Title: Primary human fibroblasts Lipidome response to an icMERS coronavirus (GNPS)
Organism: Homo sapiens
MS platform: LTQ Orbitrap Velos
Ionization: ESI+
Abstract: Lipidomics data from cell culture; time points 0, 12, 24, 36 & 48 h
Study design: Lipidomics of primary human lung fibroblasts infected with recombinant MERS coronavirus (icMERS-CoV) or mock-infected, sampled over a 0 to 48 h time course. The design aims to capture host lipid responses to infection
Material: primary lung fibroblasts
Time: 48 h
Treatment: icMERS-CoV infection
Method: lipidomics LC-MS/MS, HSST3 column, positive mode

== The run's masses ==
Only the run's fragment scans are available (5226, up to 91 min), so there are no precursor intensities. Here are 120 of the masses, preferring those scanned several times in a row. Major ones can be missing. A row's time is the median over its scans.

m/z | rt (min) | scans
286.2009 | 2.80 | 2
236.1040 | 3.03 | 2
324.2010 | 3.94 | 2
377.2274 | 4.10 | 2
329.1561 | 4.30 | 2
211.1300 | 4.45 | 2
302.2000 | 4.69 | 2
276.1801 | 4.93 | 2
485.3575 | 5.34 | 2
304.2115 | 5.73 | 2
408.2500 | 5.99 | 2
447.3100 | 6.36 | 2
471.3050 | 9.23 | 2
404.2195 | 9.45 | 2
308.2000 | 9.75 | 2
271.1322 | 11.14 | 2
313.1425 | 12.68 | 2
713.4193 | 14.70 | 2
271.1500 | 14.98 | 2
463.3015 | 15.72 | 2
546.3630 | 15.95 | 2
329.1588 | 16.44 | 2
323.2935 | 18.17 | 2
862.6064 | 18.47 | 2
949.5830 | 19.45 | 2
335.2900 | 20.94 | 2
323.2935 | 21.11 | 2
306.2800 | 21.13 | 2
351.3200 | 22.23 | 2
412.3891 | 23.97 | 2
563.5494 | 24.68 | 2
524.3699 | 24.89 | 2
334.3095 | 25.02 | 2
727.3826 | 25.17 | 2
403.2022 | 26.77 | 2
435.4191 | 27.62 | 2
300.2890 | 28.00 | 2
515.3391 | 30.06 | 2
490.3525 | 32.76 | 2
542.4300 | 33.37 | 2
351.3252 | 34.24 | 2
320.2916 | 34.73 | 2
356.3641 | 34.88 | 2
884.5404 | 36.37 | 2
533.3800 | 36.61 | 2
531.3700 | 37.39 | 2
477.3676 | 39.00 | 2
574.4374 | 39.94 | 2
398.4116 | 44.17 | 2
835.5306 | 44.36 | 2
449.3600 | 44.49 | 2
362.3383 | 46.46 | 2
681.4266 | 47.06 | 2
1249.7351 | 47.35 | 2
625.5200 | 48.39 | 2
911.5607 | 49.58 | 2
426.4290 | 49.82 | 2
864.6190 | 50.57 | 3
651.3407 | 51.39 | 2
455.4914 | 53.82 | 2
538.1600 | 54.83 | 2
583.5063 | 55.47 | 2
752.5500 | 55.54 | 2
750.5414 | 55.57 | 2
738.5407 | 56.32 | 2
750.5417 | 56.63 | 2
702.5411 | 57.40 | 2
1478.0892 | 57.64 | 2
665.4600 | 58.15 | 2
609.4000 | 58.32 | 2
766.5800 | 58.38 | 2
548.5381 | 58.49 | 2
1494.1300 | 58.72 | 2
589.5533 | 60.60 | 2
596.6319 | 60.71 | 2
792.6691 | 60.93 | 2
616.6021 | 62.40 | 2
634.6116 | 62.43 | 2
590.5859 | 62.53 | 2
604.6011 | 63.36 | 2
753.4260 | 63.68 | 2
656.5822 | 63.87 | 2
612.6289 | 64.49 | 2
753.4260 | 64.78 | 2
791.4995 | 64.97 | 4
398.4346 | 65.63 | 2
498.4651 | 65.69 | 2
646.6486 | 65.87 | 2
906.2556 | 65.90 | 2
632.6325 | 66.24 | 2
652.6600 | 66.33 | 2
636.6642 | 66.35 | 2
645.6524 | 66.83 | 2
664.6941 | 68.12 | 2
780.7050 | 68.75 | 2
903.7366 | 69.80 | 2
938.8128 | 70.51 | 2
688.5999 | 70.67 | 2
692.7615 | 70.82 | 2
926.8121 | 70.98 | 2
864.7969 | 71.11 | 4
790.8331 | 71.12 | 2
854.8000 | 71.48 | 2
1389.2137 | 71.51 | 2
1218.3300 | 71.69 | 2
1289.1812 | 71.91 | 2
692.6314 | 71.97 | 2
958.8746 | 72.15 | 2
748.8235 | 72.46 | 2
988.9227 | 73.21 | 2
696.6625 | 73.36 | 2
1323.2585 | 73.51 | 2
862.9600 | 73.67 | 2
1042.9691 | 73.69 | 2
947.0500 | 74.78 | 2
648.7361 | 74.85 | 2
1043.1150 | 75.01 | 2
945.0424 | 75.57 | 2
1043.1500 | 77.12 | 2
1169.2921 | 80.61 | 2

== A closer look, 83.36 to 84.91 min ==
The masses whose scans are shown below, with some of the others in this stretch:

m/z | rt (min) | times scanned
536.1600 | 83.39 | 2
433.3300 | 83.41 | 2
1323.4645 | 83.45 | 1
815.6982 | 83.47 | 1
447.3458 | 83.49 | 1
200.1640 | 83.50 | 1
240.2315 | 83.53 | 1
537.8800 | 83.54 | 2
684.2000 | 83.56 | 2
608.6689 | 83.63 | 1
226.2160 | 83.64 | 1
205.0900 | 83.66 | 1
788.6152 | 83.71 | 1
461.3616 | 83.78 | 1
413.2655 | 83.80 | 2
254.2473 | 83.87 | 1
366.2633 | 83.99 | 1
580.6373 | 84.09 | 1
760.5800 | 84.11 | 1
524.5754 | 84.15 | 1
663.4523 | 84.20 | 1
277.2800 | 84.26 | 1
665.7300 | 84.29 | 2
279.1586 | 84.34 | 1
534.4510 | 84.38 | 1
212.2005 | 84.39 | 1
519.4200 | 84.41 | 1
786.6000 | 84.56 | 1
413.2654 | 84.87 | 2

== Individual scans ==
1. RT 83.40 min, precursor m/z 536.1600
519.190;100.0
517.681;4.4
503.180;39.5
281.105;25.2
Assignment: Reads as siloxane background ion. A better scan would help confirm this.

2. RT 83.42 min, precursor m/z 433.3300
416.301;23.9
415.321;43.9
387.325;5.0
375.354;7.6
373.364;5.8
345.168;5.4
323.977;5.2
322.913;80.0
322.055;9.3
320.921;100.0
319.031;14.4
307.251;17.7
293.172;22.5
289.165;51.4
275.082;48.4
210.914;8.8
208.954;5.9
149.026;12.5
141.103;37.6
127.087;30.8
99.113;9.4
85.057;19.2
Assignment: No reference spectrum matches. No confident formula. Mass differences fit H2O to 415.321. By mass alone: 141.103 C7H13N2O+, 127.087 C6H11N2O+.

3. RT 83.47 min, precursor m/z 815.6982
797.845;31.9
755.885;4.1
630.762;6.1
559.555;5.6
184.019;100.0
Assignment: Ion formula probably C47H96N2O6P+.

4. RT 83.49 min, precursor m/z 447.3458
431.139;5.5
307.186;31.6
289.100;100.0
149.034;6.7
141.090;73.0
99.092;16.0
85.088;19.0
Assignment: Ion formula probably C28H47O4+. Some main peaks are unassigned, so the spectrum may be mixed.

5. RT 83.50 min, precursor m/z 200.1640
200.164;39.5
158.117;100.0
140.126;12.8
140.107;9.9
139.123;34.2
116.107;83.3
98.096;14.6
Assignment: Likely formula C11H21NO2 ([M+H]+, ion C11H22NO2+).
Assigned peaks:
- 98.096 = C6H12N+ (C5H10O2 lost)
- 116.107 = C6H14NO+ (C5H8O lost)
- 140.107 = C8H14NO+ (C3H8O lost)
- 158.117 = C8H16NO2+ (C3H6 lost)
- 200.164 = C11H22NO2+ (precursor)

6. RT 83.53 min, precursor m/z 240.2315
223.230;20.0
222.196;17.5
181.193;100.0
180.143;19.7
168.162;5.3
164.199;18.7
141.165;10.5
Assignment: Ion formula probably C15H30NO+. A better scan would help confirm this.

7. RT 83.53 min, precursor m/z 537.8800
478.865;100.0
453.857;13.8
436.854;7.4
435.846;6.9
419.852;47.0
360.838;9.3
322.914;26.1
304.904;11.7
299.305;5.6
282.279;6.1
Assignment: Reads as inorganic or metal-containing ion.

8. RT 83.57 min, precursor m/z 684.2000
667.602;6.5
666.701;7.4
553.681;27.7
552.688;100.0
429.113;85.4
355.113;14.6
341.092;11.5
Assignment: Reads as siloxane background ion. A better scan would help confirm this.

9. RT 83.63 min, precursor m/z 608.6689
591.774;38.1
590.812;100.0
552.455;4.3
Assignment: Ion formula probably C41H86NO+.

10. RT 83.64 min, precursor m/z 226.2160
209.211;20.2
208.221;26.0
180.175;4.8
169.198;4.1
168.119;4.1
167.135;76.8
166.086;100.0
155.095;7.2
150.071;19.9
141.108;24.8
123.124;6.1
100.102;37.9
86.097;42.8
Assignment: Ion formula probably C14H28NO+. A better scan would help confirm this. Some main peaks are unassigned, so the spectrum may be mixed.

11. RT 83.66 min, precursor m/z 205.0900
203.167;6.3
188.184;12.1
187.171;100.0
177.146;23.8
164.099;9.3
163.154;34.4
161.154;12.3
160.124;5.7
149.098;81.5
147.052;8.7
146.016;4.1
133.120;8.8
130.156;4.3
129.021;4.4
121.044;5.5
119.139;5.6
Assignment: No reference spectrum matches. No confident formula.

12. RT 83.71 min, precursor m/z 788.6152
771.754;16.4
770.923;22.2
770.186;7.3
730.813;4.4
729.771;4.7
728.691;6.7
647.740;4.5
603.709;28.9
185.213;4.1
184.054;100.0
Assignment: Ion formula probably C44H87NO8P+. Some main peaks are unassigned, so the spectrum may be mixed.

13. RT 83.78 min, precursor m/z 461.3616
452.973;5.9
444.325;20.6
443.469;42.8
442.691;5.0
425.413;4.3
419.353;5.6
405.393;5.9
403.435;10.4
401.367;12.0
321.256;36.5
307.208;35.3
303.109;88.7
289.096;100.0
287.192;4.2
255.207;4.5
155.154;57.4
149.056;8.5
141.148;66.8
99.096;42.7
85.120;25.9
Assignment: Ion formula probably C29H49O4+. A better scan would help confirm this. Some main peaks are unassigned, so the spectrum may be mixed.

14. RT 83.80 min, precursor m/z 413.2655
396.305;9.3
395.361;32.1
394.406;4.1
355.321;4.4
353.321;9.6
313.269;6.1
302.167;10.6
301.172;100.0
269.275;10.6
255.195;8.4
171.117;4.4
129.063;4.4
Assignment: Ion formula probably C24H38NaO4+.

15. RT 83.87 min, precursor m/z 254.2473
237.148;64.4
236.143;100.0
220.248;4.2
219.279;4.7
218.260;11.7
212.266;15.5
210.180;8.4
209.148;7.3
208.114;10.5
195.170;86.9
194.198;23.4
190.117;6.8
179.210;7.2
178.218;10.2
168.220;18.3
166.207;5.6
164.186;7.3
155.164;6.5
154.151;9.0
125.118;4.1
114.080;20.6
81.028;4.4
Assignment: Ion formula probably C16H32NO+. A better scan would help confirm this. Some main peaks are unassigned, so the spectrum may be mixed.

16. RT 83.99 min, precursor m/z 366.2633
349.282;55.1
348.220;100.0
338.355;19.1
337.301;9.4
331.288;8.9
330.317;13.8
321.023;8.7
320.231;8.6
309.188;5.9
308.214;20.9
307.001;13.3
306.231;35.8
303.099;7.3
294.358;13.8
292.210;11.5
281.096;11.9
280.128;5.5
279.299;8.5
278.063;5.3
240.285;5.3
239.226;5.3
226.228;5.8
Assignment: Ion formula probably C21H36NO4+. Some main peaks are unassigned, so the spectrum may be mixed.

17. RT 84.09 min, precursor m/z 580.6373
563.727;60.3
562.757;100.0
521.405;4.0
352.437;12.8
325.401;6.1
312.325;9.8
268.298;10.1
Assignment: Ion formula probably C39H82NO+.

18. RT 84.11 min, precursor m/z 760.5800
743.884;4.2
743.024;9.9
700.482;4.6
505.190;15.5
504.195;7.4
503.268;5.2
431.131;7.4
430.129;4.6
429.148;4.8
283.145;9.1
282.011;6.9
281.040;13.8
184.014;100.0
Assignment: Likely the lipid PC 34:1 (C42H82NO8P, [M+H]+). A better scan would help confirm this.
Assigned peaks:
- 184.014 = C7H7NO3P+
- 283.145 = C15H24O3P+

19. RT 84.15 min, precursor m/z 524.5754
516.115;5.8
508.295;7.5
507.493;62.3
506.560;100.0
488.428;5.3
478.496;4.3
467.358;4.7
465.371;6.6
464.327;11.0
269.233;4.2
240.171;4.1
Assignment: Ion formula probably C35H74NO+. A better scan would help confirm this.

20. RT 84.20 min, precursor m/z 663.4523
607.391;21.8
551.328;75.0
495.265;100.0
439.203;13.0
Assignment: [M+H]+ of C42H63O4P; probably Tris(2,4-di-tert-butylphenyl)phosphate, CC(C)(C)c1ccc(OP(=O)(Oc2ccc(C(C)(C)C)cc2C(C)(C)C)Oc2ccc(C(C)(C)C)cc2C(C)(C)C)c(C(C)(C)C)c1 or a near isomer.
Assigned peaks:
- 439.203 = C26H32O4P+
- 495.265 = C30H40O4P+ (C12H24 lost)
- 551.328 = C34H48O4P+ (C8H16 lost)
- 607.391 = C38H56O4P+ (C4H8 lost)
Chance of each structure for C42H63O4P [M+H]+:
- Tris(2,4-di-tert-butylphenyl)phosphate, CC(C)(C)c1ccc(OP(=O)(Oc2ccc(C(C)(C)C)cc2C(C)(C)C)Oc2ccc(C(C)(C)C)cc2C(C)(C)C)c(C(C)(C)C)c1: 0.49
- tris(3,5-ditert-butylphenyl) phosphate, CC(C)(C)c1cc(OP(=O)(Oc2cc(C(C)(C)C)cc(C(C)(C)C)c2)Oc2cc(C(C)(C)C)cc(C(C)(C)C)c2)cc(C(C)(C)C)c1: 0.04
- other: 0.47

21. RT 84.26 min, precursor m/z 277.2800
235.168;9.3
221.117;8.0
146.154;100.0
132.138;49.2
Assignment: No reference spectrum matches. No confident formula.

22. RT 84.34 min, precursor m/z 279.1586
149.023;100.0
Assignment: [M+H]+ of C16H22O4; a weak lead is Dibutyl phthalate, CCCCOC(=O)c1ccccc1C(=O)OCCCC or something close to it.
Assigned peaks:
- 149.023 = C8H5O3+ (C8H18O lost)

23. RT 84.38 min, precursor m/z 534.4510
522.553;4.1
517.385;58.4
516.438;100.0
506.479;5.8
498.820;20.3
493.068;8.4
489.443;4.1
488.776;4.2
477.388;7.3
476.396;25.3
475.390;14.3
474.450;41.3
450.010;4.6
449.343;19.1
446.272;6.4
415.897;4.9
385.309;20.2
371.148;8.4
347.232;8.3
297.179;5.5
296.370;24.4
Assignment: Ion formula probably C33H60NO4+.

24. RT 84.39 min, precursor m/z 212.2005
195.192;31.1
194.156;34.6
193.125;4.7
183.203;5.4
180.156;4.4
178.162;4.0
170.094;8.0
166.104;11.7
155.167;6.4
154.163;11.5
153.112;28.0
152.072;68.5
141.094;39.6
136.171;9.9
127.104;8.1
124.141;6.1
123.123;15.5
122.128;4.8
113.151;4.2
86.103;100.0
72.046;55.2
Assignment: Ion formula probably C13H26NO+. Some main peaks are unassigned, so the spectrum may be mixed.

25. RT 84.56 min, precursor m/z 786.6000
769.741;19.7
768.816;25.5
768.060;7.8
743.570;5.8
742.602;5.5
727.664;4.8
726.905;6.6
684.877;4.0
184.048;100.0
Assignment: Ion formula probably C44H85NO8P+. Likely class: Glycerophospholipids.

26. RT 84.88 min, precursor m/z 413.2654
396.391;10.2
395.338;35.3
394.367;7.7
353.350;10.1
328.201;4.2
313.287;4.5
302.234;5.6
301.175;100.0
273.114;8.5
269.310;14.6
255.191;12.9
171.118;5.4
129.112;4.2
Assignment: Ion formula probably C24H38NaO4+.
Assigned peaks:
- 301.175 = C17H26NaO3+ (C7H12O lost)

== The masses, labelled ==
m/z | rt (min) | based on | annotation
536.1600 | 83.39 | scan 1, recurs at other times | probably a siloxane background ion (perhaps background, or a peak's tail)
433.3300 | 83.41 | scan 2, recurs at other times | not assigned (perhaps background, or a peak's tail)
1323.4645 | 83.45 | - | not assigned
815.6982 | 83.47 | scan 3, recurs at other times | tentatively C47H96N2O6P+ (perhaps background, or a peak's tail)
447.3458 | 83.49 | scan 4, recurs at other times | tentatively C28H47O4+ (the spectrum may be mixed) (perhaps background, or a peak's tail)
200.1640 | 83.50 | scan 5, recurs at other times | probably C11H21NO2 [M+H]+ (perhaps background, or a peak's tail)
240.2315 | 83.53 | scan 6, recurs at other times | tentatively C15H30NO+ (perhaps background, or a peak's tail)
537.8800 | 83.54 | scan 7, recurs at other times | probably an inorganic or metal-containing ion (perhaps background, or a peak's tail)
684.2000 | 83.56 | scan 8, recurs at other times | probably a siloxane background ion (perhaps background, or a peak's tail)
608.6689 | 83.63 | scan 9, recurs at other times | tentatively C41H86NO+ (perhaps background, or a peak's tail)
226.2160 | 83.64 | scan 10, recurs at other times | tentatively C14H28NO+ (the spectrum may be mixed) (perhaps background, or a peak's tail)
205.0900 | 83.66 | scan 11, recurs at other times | not assigned (perhaps background, or a peak's tail)
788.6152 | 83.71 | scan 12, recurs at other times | tentatively C44H87NO8P+ (the spectrum may be mixed) (perhaps background, or a peak's tail)
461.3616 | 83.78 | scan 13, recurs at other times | tentatively C29H49O4+ (the spectrum may be mixed) (perhaps background, or a peak's tail)
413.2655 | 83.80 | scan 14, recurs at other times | tentatively C24H38NaO4+ (perhaps background, or a peak's tail)
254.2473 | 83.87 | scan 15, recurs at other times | tentatively C16H32NO+ (the spectrum may be mixed) (perhaps background, or a peak's tail)
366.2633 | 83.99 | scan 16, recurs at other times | tentatively C21H36NO4+ (the spectrum may be mixed) (perhaps background, or a peak's tail)
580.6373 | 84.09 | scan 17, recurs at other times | tentatively C39H82NO+ (perhaps background, or a peak's tail)
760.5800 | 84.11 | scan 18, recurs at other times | likely PC 34:1, C42H82NO8P [M+H]+ (perhaps background, or a peak's tail)
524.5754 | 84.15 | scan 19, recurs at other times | tentatively C35H74NO+ (perhaps background, or a peak's tail)
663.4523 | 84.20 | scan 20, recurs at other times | likely Tris(2,4-di-tert-butylphenyl)phosphate or an isomer, C42H63O4P [M+H]+, usually a lab contaminant (perhaps background, or a peak's tail)
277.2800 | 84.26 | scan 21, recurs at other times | not assigned (perhaps background, or a peak's tail)
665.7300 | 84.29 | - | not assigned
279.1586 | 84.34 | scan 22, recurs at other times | tentatively Dibutyl phthalate or an isomer, C16H22O4 [M+H]+, usually a lab contaminant (perhaps background, or a peak's tail)
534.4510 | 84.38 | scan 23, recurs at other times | tentatively C33H60NO4+ (perhaps background, or a peak's tail)
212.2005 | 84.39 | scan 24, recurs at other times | tentatively C13H26NO+ (the spectrum may be mixed) (perhaps background, or a peak's tail)
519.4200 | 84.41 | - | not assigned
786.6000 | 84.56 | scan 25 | tentatively C44H85NO8P+
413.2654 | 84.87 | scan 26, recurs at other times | tentatively C24H38NaO4+ (perhaps background, or a peak's tail)